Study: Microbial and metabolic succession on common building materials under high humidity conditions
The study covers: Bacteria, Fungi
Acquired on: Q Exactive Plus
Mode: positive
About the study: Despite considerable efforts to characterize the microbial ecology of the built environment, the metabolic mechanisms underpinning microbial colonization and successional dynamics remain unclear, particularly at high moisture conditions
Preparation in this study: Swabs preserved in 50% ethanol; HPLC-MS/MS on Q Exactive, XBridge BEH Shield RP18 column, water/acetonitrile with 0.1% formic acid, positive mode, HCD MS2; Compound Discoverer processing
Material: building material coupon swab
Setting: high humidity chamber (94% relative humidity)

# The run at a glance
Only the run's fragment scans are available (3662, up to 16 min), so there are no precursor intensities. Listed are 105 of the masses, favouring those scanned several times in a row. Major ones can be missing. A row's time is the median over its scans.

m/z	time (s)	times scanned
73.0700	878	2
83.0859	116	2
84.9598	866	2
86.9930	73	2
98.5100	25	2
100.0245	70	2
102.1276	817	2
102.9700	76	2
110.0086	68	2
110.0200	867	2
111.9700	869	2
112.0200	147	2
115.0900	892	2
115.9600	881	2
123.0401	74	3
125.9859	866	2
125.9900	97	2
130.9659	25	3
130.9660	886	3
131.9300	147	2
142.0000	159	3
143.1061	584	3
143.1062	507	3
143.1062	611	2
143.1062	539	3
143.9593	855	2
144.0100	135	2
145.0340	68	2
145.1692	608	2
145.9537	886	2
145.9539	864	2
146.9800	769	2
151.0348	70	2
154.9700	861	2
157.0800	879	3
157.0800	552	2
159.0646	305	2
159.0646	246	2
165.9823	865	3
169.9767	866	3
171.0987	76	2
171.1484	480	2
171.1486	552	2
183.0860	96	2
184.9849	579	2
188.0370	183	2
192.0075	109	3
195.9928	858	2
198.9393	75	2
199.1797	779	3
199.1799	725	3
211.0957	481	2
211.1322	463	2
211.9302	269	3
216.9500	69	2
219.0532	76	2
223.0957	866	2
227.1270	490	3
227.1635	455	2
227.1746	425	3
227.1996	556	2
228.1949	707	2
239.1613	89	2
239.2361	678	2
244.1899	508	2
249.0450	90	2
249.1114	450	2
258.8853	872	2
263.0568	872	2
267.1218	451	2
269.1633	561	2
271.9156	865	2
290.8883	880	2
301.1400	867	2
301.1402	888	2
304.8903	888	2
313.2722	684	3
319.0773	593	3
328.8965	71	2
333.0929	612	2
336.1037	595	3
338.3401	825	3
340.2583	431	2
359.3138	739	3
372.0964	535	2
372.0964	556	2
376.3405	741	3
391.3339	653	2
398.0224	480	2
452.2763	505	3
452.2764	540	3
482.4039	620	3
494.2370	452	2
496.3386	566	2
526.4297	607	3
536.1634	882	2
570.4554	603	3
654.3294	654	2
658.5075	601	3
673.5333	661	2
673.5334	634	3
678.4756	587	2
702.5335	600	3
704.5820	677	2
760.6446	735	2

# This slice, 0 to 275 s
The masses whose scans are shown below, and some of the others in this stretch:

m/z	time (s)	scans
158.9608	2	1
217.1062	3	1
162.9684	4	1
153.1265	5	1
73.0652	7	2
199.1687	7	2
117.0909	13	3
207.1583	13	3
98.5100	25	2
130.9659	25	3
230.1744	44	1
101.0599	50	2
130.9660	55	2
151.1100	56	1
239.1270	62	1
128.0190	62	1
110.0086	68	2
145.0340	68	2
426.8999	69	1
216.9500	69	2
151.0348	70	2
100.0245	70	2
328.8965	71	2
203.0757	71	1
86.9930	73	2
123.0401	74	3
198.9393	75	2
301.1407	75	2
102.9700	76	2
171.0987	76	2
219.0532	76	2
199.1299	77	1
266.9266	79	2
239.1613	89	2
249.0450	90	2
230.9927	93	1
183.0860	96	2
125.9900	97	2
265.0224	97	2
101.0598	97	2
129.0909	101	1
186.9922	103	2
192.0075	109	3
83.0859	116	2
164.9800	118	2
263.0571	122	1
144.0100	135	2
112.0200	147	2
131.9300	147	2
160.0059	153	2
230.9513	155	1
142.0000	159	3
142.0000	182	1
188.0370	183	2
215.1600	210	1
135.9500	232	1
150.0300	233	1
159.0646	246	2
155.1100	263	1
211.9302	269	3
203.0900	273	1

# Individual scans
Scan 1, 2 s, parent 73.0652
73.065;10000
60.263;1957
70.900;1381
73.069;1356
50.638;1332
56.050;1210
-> The ion is C4H9O+. This scan alone may not settle the call.

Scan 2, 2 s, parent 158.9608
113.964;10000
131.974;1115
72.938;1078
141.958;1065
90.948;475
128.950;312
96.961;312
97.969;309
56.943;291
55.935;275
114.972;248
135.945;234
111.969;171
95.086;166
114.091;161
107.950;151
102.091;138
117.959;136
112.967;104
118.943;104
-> Likely inorganic or metal-containing ion.

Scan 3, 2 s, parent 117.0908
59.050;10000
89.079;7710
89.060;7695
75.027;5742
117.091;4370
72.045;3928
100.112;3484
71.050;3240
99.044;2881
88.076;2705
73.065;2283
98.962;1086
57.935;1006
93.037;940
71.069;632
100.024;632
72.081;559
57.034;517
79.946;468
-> The ion is C6H13O2+.

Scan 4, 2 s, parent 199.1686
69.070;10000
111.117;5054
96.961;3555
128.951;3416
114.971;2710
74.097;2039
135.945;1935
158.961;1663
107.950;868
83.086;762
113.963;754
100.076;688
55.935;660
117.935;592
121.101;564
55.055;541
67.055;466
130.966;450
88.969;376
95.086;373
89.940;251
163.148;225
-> C12H23O2+; most likely C12H22O2 as [M+H]+. No structure assigned. Some main peaks are unassigned, so the spectrum may be mixed.

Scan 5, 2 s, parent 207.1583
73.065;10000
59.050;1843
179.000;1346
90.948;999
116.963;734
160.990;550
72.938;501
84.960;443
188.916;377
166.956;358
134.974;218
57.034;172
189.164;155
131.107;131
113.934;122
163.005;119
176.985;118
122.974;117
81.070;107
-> C10H23O4+; most likely C10H22O4 as [M+H]+. No structure assigned. Likely class: Organooxygen compounds. This scan alone may not settle the call.
Annotated peaks:
  59.050 C3H7O+ (loss of C7H16O3)
  73.065 C4H9O+ (loss of C6H14O3)
Possible structures for C10H22O4 [M+H]+ (probability):
  COCC(C)OCC(C)OCC(C)O 0.38
  2-[2-(2-methoxypropoxy)propoxy]propan-1-ol, COC(C)COC(C)COC(C)CO 0.07
  1-[2-(2-methoxypropoxy)propoxy]propan-2-ol, COC(C)COC(C)COCC(C)O 0.03
  1-[2-(1-methoxypropan-2-yloxy)propoxy]propan-2-ol, COCC(C)OC(C)COCC(C)O 0.03
  1-[1-(2-methoxypropoxy)propan-2-yloxy]propan-2-ol, COC(C)COCC(C)OCC(C)O 0.03
  not listed 0.46

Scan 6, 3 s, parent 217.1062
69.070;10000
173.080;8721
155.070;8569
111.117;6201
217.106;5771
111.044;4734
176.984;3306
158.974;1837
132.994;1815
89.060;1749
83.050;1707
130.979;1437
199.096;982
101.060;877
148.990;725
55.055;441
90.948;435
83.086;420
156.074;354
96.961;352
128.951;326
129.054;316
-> C10H17O5+; most likely C10H16O5 as [M+H]+. No structure assigned.
Annotated peaks:
  55.055 C4H7+ (loss of C6H10O5)
  69.070 C5H9+ (loss of C5H8O5)
  83.050 C5H7O+ (loss of C5H10O4)
  83.086 C6H11+ (loss of C4H6O5)
  89.060 C4H9O2+ (loss of C6H8O3)
  101.060 C5H9O2+ (loss of C5H8O3)
  111.044 C6H7O2+ (loss of C4H10O3)
  111.117 C8H15+ (loss of C2H2O5)
  155.070 C8H11O3+ (loss of C2H6O2)
  173.080 C8H13O4+ (loss of C2H4O)
  199.096 C10H15O4+ (loss of H2O)
  217.106 C10H17O5+ (precursor)

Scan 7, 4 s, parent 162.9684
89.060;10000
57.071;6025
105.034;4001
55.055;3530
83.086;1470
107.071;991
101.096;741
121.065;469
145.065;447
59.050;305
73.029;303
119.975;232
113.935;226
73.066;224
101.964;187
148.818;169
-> No confident match or formula.

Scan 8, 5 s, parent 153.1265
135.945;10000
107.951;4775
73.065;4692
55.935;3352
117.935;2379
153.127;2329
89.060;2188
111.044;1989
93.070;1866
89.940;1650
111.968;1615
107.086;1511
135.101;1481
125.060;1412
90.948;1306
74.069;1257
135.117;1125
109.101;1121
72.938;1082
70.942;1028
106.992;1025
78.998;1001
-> C10H17O+; most likely C10H16O as [M+H]+. No structure assigned. Some main peaks are unassigned, so the spectrum may be mixed.

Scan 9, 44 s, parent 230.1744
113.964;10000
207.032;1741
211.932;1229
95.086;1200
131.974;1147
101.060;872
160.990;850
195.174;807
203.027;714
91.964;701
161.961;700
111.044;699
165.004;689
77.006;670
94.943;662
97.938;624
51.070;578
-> Ion formula probably C12H24NO3+. Some main peaks are unassigned, so the spectrum may be mixed.

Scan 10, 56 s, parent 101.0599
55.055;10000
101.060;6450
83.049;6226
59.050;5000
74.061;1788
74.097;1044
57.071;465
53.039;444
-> The ion is C5H9O2+. Possibly formed in the source.
Annotated peaks:
  53.039 C4H5+ (loss of CH4O2)
  55.055 C4H7+ (loss of CH2O2)
  57.071 C4H9+ (loss of CO2)
  59.050 C3H7O+ (loss of C2H2O)
  83.049 C5H7O+ (loss of H2O)
  101.060 C5H9O2+ (precursor)

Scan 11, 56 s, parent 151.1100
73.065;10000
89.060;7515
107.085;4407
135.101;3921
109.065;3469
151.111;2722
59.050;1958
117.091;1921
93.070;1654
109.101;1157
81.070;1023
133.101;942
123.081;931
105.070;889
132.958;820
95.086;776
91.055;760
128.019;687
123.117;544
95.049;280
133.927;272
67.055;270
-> The ion is C10H15O+.
Annotated peaks:
  59.050 C3H7O+ (loss of C7H8)
  73.065 C4H9O+ (loss of C6H6)
  81.070 C6H9+ (loss of C4H6O)
  91.055 C7H7+ (loss of C3H8O)
  93.070 C7H9+ (loss of C3H6O)
  95.086 C7H11+ (loss of C3H4O)
  105.070 C8H9+ (loss of C2H6O)
  107.085 C8H11+ (loss of C2H4O)
  109.065 C7H9O+ (loss of C3H6)
  109.101 C8H13+ (loss of C2H2O)
  123.081 C8H11O+ (loss of C2H4)
  123.117 C9H15+ (loss of CO)
  133.101 C10H13+ (loss of H2O)
  151.111 C10H15O+ (precursor)

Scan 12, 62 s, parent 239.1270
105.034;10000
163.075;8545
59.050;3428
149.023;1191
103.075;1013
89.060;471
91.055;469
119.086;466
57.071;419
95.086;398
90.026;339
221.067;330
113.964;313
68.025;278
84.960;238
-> C13H19O4+; most likely C13H18O4 as [M+H]+. No structure assigned.
Annotated peaks:
  57.071 C4H9+ (loss of C9H10O4)
  59.050 C3H7O+ (loss of C10H12O3)
  89.060 C4H9O2+ (loss of C9H10O2)
  91.055 C7H7+ (loss of C6H12O4)
  103.075 C5H11O2+ (loss of C8H8O2)
  105.034 C7H5O+ (loss of C6H14O3)
  119.086 C9H11+ (loss of C4H8O4)
  163.075 C10H11O2+ (loss of C3H8O2)
Possible structures for C13H18O4 [M+H]+ (probability):
  2-[2-(2-methoxyethoxy)ethoxy]-1-phenylethanone, COCCOCCOCC(=O)c1ccccc1 0.14
  1-(2-hydroxypropoxy)propan-2-yl benzoate, CC(O)COCC(C)OC(=O)c1ccccc1 0.09
  not listed 0.77

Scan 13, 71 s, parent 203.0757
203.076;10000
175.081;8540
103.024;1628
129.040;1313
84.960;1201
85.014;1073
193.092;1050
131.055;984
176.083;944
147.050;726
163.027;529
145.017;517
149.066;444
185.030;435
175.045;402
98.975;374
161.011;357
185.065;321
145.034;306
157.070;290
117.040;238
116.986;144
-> Precursor loses CO to 175.081. Ranked ion formulas (unconfirmed): C6H11N4O4+, score 0.72. Top candidate: [M+H]+ of C6H10N4O4. Assuming C6H11N4O4+: peaks explained: 175.081 C5H11N4O3+, 175.045 C4H7N4O4+.

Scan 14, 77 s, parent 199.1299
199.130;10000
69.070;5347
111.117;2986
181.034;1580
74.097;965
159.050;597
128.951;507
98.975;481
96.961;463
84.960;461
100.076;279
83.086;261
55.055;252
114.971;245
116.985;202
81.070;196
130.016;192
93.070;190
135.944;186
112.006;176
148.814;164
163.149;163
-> Unassigned.

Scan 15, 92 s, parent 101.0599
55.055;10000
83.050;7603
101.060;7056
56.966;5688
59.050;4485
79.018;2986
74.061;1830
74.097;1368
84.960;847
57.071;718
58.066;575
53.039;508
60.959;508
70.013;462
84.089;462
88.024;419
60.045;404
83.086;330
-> C5H9O2+; most likely C5H8O2 as [M+H]+. No structure assigned.
Annotated peaks:
  53.039 C4H5+ (loss of CH4O2)
  55.055 C4H7+ (loss of CH2O2)
  57.071 C4H9+ (loss of CO2)
  59.050 C3H7O+ (loss of C2H2O)
  83.050 C5H7O+ (loss of H2O)
  101.060 C5H9O2+ (precursor)
Possible structures for C5H8O2 [M+H]+ (probability):
  Acetylacetone, CC(=O)CC(C)=O 0.35
  4-Oxopentanal, CC(=O)CCC=O 0.10
  Glutaraldehyde, O=CCCCC=O 0.09
  not listed 0.46

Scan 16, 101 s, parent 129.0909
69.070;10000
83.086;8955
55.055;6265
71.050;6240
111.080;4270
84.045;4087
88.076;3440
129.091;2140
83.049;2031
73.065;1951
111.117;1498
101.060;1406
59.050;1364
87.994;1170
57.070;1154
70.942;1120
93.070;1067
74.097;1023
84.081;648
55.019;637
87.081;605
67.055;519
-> C7H13O2+; most likely C7H12O2 as [M+H]+. No structure assigned.
Annotated peaks:
  55.019 C3H3O+ (loss of C4H10O)
  55.055 C4H7+ (loss of C3H6O2)
  57.070 C4H9+ (loss of C3H4O2)
  59.050 C3H7O+ (loss of C4H6O)
  67.055 C5H7+ (loss of C2H6O2)
  69.070 C5H9+ (loss of C2H4O2)
  71.050 C4H7O+ (loss of C3H6O)
  73.065 C4H9O+ (loss of C3H4O)
  83.049 C5H7O+ (loss of C2H6O)
  83.086 C6H11+ (loss of CH2O2)
  87.081 C5H11O+ (loss of C2H2O)
  93.070 C7H9+ (loss of 2 H2O)
  101.060 C5H9O2+ (loss of C2H4)
  111.080 C7H11O+ (loss of H2O)
  129.091 C7H13O2+ (precursor)

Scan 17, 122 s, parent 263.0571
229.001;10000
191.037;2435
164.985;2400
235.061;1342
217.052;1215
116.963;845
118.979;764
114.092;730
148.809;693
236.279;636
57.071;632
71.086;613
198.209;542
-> Precursor loses CO to 235.061, CH2O2 to 217.052. Fragments with one fitting formula: 71.086 C5H11+, 57.071 C4H9+.

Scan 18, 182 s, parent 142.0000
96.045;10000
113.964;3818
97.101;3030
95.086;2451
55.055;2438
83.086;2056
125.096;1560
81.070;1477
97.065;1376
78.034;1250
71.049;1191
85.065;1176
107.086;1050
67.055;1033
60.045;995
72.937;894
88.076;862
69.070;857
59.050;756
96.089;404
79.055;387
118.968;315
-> Unknown.

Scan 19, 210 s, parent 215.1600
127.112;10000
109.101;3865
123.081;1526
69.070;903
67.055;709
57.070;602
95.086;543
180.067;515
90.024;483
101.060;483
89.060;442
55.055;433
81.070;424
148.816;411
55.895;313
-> Fragments with one fitting formula: 69.070 C5H9+, 67.055 C5H7+, 57.070 C4H9+.

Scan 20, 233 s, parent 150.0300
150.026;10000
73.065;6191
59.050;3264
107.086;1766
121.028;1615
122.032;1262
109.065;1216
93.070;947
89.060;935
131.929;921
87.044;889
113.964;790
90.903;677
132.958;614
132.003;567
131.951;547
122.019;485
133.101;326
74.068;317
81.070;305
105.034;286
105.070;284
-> Fragments with one fitting formula: 89.060 C4H9O2+, 87.044 C4H7O2+. Commonly read as 89.060 (polyethylene glycol unit), though other structures fit.

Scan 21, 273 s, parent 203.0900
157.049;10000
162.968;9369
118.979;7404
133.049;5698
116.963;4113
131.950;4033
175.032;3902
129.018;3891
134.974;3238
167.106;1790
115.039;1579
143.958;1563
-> Precursor loses C2H6O to 157.049. Fragments with one fitting formula: 115.039 C5H7O3+.

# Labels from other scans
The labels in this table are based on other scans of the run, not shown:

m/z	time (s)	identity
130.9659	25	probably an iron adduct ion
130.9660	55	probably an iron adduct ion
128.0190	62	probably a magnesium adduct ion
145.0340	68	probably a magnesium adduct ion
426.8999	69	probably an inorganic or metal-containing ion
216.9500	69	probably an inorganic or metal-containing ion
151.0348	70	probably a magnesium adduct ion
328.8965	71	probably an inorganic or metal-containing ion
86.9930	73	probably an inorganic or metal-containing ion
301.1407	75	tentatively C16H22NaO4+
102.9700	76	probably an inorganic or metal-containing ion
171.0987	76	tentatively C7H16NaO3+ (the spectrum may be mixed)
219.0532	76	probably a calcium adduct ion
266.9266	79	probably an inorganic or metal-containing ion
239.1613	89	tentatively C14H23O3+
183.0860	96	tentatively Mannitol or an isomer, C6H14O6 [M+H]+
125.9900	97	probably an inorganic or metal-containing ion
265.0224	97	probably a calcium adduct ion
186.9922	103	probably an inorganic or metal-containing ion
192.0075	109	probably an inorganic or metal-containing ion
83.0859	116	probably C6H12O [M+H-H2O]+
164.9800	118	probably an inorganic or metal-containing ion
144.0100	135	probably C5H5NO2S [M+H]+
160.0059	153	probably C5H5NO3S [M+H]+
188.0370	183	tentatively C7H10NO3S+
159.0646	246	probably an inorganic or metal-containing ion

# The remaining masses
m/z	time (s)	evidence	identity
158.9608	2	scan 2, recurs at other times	probably an inorganic or metal-containing ion (perhaps background, or a peak's tail)
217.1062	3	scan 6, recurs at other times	probably C10H16O5 [M+H]+ (perhaps background, or a peak's tail)
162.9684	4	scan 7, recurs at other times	unassigned (perhaps background, or a peak's tail)
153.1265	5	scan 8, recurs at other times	probably C10H16O [M+H]+ (the spectrum may be mixed) (perhaps background, or a peak's tail)
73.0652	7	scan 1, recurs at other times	probably C4H9O+ (perhaps background, or a peak's tail)
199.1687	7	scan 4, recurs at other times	probably C12H22O2 [M+H]+ (the spectrum may be mixed) (perhaps background, or a peak's tail)
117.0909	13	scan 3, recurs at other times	probably C6H13O2+ (perhaps background, or a peak's tail)
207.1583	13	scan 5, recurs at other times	probably C10H22O4 [M+H]+ (perhaps background, or a peak's tail)
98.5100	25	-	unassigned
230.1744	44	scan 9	tentatively C12H24NO3+ (the spectrum may be mixed)
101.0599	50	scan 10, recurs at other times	C5H9O2+ (perhaps background, or a peak's tail)
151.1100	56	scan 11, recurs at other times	C10H15O+ (perhaps background, or a peak's tail)
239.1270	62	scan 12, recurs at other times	probably C13H18O4 [M+H]+ (perhaps background, or a peak's tail)
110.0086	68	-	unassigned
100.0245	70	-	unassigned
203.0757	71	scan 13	unassigned
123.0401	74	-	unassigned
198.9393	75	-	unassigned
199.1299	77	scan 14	unassigned
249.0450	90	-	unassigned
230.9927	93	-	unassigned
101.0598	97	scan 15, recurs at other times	probably C5H8O2 [M+H]+ (perhaps background, or a peak's tail)
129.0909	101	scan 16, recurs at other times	probably C7H12O2 [M+H]+ (perhaps background, or a peak's tail)
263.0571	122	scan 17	unassigned
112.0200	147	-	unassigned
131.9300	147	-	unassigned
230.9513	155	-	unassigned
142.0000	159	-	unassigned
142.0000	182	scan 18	unassigned
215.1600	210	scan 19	unassigned
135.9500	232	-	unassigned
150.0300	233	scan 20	unassigned
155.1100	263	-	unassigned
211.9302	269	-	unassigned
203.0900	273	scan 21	unassigned